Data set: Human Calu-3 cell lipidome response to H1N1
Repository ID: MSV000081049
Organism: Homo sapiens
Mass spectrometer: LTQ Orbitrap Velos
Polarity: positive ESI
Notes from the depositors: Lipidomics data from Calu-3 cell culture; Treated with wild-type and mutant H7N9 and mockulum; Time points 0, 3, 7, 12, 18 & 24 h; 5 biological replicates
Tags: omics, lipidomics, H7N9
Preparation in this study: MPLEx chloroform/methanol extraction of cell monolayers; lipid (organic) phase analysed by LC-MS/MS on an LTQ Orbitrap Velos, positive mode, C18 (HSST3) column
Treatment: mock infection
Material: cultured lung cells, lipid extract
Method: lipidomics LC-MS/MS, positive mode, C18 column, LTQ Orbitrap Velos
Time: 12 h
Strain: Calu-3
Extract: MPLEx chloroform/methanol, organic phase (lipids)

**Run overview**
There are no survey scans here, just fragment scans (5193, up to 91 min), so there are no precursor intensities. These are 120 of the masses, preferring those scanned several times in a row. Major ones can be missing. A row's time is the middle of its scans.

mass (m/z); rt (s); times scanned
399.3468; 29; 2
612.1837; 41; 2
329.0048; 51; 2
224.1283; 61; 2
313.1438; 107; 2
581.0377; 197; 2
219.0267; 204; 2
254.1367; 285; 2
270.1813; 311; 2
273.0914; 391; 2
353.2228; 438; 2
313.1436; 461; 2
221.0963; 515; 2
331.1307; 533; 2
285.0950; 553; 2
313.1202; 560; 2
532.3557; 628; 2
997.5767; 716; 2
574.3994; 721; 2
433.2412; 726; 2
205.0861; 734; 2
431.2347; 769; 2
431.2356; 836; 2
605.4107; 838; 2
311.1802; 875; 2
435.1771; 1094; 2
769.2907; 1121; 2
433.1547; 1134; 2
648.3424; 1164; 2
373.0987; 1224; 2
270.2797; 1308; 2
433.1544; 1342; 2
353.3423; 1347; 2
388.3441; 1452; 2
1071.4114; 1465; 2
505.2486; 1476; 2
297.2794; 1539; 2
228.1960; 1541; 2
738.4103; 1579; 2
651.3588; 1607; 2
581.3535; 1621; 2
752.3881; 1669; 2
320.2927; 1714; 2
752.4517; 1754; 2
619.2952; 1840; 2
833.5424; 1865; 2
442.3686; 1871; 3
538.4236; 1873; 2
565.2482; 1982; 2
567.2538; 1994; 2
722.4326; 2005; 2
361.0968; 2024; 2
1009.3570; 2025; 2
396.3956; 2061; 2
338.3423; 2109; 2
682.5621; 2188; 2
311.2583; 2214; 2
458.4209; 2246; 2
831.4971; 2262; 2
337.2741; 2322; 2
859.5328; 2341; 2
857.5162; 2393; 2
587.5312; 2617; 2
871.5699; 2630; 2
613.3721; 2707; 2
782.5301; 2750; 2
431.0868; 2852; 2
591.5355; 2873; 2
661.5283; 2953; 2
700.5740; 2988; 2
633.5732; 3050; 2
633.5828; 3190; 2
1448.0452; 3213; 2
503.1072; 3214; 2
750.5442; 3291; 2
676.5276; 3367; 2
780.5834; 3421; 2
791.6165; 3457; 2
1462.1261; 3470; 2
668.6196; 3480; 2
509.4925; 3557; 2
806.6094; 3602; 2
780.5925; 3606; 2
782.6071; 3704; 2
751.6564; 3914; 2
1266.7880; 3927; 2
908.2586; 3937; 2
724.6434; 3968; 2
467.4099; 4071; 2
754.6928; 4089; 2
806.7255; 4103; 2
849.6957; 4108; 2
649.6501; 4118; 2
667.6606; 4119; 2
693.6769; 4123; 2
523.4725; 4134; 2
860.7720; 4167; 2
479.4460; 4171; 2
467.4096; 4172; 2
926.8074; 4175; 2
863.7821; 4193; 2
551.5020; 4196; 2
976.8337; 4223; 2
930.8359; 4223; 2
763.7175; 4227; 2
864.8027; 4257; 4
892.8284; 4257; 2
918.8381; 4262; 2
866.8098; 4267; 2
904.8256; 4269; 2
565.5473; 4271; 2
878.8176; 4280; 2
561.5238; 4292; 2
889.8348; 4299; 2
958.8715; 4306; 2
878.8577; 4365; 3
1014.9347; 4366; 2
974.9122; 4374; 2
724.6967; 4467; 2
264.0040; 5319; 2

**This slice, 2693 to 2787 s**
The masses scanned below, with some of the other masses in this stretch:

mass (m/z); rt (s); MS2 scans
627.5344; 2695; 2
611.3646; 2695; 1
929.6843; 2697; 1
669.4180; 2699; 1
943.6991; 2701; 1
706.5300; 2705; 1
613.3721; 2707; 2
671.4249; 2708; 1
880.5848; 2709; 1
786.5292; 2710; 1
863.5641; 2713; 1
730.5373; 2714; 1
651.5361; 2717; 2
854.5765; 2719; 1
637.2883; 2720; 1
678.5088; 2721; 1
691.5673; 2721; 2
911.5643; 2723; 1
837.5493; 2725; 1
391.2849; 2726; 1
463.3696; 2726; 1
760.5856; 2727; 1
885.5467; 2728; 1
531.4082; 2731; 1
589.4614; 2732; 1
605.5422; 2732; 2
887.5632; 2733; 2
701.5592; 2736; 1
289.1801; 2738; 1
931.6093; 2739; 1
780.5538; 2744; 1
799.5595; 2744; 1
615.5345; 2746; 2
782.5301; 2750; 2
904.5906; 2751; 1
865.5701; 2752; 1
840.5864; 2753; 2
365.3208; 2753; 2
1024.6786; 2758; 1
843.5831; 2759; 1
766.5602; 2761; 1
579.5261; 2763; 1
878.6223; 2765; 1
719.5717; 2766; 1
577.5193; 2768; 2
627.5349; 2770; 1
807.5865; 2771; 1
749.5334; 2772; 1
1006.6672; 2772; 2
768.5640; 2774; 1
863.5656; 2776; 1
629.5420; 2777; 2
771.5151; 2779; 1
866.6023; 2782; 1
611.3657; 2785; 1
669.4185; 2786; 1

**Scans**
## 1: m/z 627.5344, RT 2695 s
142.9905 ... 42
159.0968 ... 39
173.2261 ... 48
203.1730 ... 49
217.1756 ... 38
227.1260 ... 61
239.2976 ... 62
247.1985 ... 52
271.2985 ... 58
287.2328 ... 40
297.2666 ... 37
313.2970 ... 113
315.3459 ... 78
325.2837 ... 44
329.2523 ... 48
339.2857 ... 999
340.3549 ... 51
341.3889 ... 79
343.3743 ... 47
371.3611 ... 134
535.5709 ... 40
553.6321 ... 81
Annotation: Best ion formula, uncertain: C41H71O4+. Some main peaks are unassigned, so the spectrum may be mixed.

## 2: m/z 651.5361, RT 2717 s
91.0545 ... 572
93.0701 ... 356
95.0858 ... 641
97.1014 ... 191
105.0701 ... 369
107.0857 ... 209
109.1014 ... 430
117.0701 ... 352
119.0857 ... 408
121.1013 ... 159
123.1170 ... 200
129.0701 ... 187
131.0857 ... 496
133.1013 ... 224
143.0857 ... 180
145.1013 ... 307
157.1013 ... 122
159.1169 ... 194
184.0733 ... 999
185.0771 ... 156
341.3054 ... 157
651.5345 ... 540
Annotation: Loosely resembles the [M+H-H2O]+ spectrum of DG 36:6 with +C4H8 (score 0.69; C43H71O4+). Formula candidates: C43H71O4+, score 0.80. Top candidate: [M+H]+ of C43H70O4. Assuming C43H71O4+: assigned ions: 341.3054 C21H41O3+, 159.1169 C12H15+, 157.1013 C12H13+, 145.1013 C11H13+, 143.0857 C11H11+, 133.1013 C10H13+, 131.0857 C10H11+, 129.0701 C10H9+, 123.1170 C9H15+, 121.1013 C9H13+, 119.0857 C9H11+, 117.0701 C9H9+, 109.1014 C8H13+, 107.0857 C8H11+, 105.0701 C8H9+, 97.1014 C7H13+, 95.0858 C7H11+, 93.0701 C7H9+, 91.0545 C7H7+.

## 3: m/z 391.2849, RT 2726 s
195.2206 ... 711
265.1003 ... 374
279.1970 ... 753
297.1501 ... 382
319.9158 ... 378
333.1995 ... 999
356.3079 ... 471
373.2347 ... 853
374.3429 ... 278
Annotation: C24H39O4+; most likely C24H38O4 as [M+H]+. No structure assigned. Some main peaks are unassigned, so the spectrum may be mixed.

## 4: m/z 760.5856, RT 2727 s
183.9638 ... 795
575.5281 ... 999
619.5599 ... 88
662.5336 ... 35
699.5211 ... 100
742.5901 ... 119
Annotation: Likely the lipid PE 37:1 (C42H82NO8P, [M+H]+). Confidence 0.76.
Peak formulas, by exact mass: 183.9638: C2H3NO7P+; 575.5281: C37H69NO3+•; 699.5211: C39H74NO7P+•

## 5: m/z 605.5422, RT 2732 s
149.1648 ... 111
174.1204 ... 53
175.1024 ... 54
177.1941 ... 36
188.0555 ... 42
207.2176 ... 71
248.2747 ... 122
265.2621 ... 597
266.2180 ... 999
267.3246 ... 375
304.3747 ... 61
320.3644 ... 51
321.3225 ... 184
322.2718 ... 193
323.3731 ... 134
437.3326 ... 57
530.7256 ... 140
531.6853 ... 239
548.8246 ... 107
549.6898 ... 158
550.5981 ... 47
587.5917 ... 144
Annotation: Best ion formula, uncertain: C39H71O4+. What was isolated is the M+2 isotope of that ion.

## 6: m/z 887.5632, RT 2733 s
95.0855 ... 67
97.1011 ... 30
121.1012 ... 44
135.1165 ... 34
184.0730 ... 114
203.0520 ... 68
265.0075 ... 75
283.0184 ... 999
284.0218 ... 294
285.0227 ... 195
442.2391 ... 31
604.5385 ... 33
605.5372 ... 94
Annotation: Best ion formula, uncertain: C47H84O13P+. A better scan would help confirm this. Some main peaks are unassigned, so the spectrum may be mixed.

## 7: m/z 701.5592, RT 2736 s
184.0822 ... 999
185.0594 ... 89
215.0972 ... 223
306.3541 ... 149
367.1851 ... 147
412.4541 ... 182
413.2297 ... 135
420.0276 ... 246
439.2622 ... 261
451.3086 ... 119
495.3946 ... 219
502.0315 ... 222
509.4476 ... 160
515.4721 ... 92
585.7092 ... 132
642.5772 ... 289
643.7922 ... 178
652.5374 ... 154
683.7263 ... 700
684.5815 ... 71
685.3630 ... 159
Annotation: Best ion formula, uncertain: C39H78N2O6P+. A better scan would help confirm this.

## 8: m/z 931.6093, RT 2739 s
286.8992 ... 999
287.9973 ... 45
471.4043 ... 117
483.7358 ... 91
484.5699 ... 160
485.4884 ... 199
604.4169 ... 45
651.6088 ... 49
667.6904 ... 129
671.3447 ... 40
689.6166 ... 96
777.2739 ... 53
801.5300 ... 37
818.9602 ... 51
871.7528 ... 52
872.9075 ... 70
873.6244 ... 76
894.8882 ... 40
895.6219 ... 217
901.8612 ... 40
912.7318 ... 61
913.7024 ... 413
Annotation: Best ion formula, uncertain: C49H89NO13P+. What was isolated is the M+1 isotope of that ion.

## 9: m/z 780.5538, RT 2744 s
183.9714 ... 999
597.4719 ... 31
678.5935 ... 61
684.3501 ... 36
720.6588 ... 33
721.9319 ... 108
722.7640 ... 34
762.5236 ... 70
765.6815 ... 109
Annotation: Best ion formula, uncertain: C44H79NO8P+. Some main peaks are unassigned, so the spectrum may be mixed.

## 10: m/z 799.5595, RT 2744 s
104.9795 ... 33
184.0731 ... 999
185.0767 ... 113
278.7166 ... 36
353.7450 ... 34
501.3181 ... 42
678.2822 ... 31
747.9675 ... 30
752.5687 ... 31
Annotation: Best ion formula, uncertain: C43H80N2O9P+. Confidence 0.55.
Peak formulas, by exact mass: 184.0731: C5H15NO4P+

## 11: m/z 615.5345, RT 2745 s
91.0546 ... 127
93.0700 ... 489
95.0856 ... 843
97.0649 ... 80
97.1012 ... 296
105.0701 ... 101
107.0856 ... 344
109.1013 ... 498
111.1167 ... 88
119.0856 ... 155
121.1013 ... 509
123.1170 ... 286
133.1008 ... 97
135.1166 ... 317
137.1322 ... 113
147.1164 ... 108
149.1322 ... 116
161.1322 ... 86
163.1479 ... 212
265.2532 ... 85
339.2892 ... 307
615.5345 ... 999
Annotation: C40H71O4+; most likely C40H72O5 as [M+H-H2O]+. No structure assigned. Confidence 0.86.
Peak formulas, by exact mass: 91.0546: C7H7+; 93.0700: C7H9+; 95.0856: C7H11+; 97.0649: C6H9O+; 97.1012: C7H13+; 105.0701: C8H9+; 107.0856: C8H11+; 109.1013: C8H13+; 111.1167: C8H15+; 119.0856: C9H11+; 121.1013: C9H13+; 123.1170: C9H15+; 133.1008: C10H13+; 135.1166: C10H15+; 137.1322: C10H17+; 147.1164: C11H15+; 149.1322: C11H17+; 161.1322: C12H17+; 163.1479: C12H19+; 265.2532: C18H33O+; 339.2892: C21H39O3+; 615.5345: C40H71O4+ (precursor)

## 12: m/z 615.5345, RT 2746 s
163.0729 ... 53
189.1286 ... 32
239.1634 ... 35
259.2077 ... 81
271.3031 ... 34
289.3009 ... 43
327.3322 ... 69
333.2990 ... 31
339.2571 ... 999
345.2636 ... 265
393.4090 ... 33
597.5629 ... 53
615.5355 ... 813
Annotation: The ion is C40H71O4+. A better scan would help confirm this. Some main peaks are unassigned, so the spectrum may be mixed.

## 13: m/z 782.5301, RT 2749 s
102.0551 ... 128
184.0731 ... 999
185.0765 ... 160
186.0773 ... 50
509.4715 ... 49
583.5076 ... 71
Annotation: Best ion formula, uncertain: C43H77NO9P+.
Peak formulas, by exact mass: 102.0551: C4H8NO2+; 184.0731: C5H15NO4P+; 509.4715: C36H61O+; 583.5076: C39H67O3+ (C4H10NO6P lost)

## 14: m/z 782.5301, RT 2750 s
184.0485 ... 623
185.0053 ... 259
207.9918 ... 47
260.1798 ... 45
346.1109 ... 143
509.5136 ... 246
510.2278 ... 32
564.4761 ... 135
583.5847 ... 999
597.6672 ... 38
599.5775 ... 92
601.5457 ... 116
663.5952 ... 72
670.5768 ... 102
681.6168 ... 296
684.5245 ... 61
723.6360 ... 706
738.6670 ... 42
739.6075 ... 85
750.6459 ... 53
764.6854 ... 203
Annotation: Best ion formula, uncertain: C43H77NO9P+. A better scan would help confirm this.

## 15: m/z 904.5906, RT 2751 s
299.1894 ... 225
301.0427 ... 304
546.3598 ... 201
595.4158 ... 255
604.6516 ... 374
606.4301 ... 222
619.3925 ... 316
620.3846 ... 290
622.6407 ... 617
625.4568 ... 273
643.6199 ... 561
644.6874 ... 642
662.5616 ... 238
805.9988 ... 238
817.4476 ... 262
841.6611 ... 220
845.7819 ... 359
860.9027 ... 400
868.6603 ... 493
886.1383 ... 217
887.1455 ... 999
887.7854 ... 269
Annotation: Best ion formula, uncertain: C45H88NNaO13P+. Another ion of the same compound would help confirm this.

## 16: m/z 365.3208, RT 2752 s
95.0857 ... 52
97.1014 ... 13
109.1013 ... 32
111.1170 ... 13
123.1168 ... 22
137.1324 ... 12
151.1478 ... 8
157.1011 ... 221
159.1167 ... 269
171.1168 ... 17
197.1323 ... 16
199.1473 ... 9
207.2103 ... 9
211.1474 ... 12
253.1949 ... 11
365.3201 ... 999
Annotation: Best ion formula, uncertain: C27H41+. Confidence 0.78.
Peak formulas, by exact mass: 95.0857: C7H11+; 97.1014: C7H13+; 109.1013: C8H13+; 111.1170: C8H15+; 123.1168: C9H15+; 137.1324: C10H17+; 157.1011: C12H13+; 159.1167: C12H15+; 171.1168: C13H15+ (C14H26 lost); 197.1323: C15H17+ (C12H24 lost); 211.1474: C16H19+ (C11H22 lost); 253.1949: C19H25+ (C8H16 lost); 365.3201: C27H41+ (precursor)

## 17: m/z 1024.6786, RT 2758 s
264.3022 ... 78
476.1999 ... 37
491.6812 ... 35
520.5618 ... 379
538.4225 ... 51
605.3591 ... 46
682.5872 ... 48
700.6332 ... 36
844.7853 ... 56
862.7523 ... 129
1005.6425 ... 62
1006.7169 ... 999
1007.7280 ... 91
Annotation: Best ion formula, uncertain: C52H98NO18+. A better scan would help confirm this. Some main peaks are unassigned, so the spectrum may be mixed.

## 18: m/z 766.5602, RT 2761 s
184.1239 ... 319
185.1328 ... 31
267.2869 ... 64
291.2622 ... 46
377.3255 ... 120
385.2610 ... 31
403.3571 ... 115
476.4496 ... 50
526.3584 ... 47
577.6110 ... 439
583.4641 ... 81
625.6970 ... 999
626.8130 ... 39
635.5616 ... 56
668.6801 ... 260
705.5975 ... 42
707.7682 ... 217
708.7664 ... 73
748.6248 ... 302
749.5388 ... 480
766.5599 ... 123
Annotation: Best ion formula, uncertain: C40H81NO10P+. A better scan would help confirm this. Some main peaks are unassigned, so the spectrum may be mixed.

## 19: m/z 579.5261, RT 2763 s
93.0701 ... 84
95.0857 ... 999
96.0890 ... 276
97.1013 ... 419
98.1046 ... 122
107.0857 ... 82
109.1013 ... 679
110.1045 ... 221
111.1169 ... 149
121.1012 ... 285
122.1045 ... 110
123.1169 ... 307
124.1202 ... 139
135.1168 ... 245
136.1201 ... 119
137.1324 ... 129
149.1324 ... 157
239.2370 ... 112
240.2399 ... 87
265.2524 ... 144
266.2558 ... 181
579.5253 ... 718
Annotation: Best ion formula, uncertain: C37H69O4+.

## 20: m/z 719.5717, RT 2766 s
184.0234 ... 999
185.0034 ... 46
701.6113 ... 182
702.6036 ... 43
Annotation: Formula candidates: C39H80N2O7P+, score 0.09.

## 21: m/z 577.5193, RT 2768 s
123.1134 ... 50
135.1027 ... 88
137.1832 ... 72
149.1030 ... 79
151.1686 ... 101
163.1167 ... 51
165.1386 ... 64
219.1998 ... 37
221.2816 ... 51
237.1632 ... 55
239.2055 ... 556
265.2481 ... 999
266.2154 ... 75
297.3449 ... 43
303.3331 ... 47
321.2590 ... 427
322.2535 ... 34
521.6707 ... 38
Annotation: The ion is C37H69O4+. A better scan would help confirm this.

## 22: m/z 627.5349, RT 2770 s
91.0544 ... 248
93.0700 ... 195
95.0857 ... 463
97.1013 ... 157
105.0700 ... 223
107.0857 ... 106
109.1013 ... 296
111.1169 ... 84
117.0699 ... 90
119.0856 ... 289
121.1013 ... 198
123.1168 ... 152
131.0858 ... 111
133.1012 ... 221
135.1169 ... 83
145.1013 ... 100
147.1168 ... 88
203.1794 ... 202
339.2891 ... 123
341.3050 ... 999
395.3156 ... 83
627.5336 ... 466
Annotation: Best ion formula, uncertain: C41H71O4+.
Peak formulas, by exact mass: 91.0544: C7H7+; 93.0700: C7H9+; 95.0857: C7H11+; 97.1013: C7H13+; 105.0700: C8H9+; 107.0857: C8H11+; 109.1013: C8H13+; 111.1169: C8H15+; 117.0699: C9H9+; 119.0856: C9H11+; 121.1013: C9H13+; 123.1168: C9H15+; 131.0858: C10H11+; 133.1012: C10H13+; 135.1169: C10H15+; 145.1013: C11H13+; 147.1168: C11H15+; 203.1794: C15H23+; 339.2891: C21H39O3+; 341.3050: C21H41O3+; 395.3156: C24H43O4+; 627.5336: C41H71O4+ (precursor)

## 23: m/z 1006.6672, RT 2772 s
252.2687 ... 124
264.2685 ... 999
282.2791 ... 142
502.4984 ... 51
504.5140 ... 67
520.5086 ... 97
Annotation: C52H96NO17+; most likely C52H97NO18 as [M+H-H2O]+. No structure assigned. Confidence 0.98.
Peak formulas, by exact mass: 252.2687: C17H34N+; 264.2685: C18H34N+; 282.2791: C18H36NO+; 502.4984: C34H64NO+; 504.5140: C34H66NO+
Structure candidates for C52H97NO18 [M+H-H2O]+, most likely first: CCCCCCCCCCCCCC=CC(O)C(COC1OC(CO)C(OC2OC(CO)C(OC3OC(CO)C(O)C(O)C3O)C(O)C2O)C(O)C1O)NC(=O)CCCCCCCCCCCCCCC, p=24%; iGb3Cer d18:1/16:0, CCCCCCCCCCCCCC=CC(O)C(COC1OC(CO)C(OC2OC(CO)C(O)C(OC3OC(CO)C(O)C(O)C3O)C2O)C(O)C1O)NC(=O)CCCCCCCCCCCCCCC, p=6%; CCCCCCCCCCCCCC=CC(O)C(COC1OC(COC2OC(COC3OC(CO)C(O)C(O)C3O)C(O)C(O)C2O)C(O)C(O)C1O)NC(=O)CCCCCCCCCCCCCCC, p=4%; none of these, p=66%

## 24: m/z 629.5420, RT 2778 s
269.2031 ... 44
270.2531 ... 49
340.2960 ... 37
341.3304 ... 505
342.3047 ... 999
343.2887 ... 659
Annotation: Best ion formula, uncertain: C41H71O4+. What was isolated is the M+2 isotope of that ion.

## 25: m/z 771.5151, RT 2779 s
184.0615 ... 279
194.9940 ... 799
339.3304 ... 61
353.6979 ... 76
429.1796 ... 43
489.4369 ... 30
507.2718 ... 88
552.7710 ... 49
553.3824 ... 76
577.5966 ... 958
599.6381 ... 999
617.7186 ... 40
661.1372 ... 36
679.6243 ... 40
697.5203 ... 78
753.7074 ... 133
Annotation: Best ion formula, uncertain: C40H77NaO10P+. A better scan would help confirm this.

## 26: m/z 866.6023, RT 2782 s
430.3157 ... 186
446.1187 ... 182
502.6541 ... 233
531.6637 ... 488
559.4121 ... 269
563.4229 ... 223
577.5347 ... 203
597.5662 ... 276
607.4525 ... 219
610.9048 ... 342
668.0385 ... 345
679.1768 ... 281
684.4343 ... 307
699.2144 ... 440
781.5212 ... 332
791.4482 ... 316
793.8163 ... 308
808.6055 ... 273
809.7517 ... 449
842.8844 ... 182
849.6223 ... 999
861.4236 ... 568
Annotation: Best ion formula, uncertain: C47H85N3O9P+. Another ion of the same compound would help confirm this. Some main peaks are unassigned, so the spectrum may be mixed.

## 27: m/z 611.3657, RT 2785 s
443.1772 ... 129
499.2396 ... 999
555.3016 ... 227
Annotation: Best ion formula, uncertain: C40H52O3P+. Confidence 0.66.
Peak formulas, by exact mass: 443.1772: C28H28O3P+ (C12H24 lost); 499.2396: C32H36O3P+ (C8H16 lost); 555.3016: C36H44O3P+ (C4H8 lost)
Structure candidates for C40H51O3P [M+H]+, most likely first: CC(C)(C)c1ccc(OP(Oc2ccc(-c3ccccc3)cc2)Oc2ccc(C(C)(C)C)cc2C(C)(C)C)c(C(C)(C)C)c1 (in silico), p=10%; none of these, p=90%

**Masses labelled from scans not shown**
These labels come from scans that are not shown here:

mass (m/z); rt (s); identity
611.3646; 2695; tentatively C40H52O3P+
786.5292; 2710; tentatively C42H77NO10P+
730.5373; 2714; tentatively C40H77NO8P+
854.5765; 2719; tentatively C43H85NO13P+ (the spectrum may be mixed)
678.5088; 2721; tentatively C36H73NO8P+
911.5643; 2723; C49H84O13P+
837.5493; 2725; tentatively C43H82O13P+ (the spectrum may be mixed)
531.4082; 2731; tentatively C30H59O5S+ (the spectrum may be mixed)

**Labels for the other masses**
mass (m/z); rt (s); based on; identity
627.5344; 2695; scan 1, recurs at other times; tentatively C41H71O4+ (the spectrum may be mixed) (perhaps background, or a peak's tail)
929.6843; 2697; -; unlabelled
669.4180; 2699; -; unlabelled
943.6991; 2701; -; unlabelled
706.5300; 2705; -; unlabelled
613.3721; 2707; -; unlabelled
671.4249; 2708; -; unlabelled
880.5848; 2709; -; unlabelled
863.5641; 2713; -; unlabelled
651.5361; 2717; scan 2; unlabelled
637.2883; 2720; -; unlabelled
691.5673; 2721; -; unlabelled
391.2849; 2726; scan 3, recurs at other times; probably C24H38O4 [M+H]+ (the spectrum may be mixed) (perhaps background, or a peak's tail)
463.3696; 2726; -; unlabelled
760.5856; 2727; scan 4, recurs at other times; likely PE 37:1, C42H82NO8P [M+H]+ (perhaps background, or a peak's tail)
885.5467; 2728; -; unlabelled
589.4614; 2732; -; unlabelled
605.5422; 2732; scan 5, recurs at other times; perhaps an isotope peak of C39H71O4+ (perhaps background, or a peak's tail)
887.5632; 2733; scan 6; tentatively C47H84O13P+ (the spectrum may be mixed)
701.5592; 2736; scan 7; tentatively C39H78N2O6P+
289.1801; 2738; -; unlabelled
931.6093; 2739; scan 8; perhaps an isotope peak of C49H89NO13P+
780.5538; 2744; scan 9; tentatively C44H79NO8P+ (the spectrum may be mixed)
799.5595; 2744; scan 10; tentatively C43H80N2O9P+
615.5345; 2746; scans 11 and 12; probably C40H72O5 [M+H-H2O]+
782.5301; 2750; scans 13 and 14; tentatively C43H77NO9P+
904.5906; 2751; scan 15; tentatively C45H88NNaO13P+
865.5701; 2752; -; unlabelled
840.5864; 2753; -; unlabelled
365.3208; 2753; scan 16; tentatively C27H41+
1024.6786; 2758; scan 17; tentatively C52H98NO18+ (the spectrum may be mixed)
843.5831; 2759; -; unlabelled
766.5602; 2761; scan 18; tentatively C40H81NO10P+ (the spectrum may be mixed)
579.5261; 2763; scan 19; perhaps an isotope peak of C37H69O4+
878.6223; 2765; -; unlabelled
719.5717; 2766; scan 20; unlabelled
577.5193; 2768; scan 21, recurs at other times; probably C37H69O4+ (perhaps background, or a peak's tail)
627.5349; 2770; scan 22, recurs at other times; tentatively C41H71O4+ (perhaps background, or a peak's tail)
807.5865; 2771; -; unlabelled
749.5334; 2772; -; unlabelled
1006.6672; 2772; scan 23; probably C52H97NO18 [M+H-H2O]+
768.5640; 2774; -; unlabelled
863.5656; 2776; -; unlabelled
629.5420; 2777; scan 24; perhaps an isotope peak of C41H71O4+
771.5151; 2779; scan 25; tentatively C40H77NaO10P+
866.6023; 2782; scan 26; tentatively C47H85N3O9P+ (the spectrum may be mixed)
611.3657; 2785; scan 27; tentatively C40H52O3P+
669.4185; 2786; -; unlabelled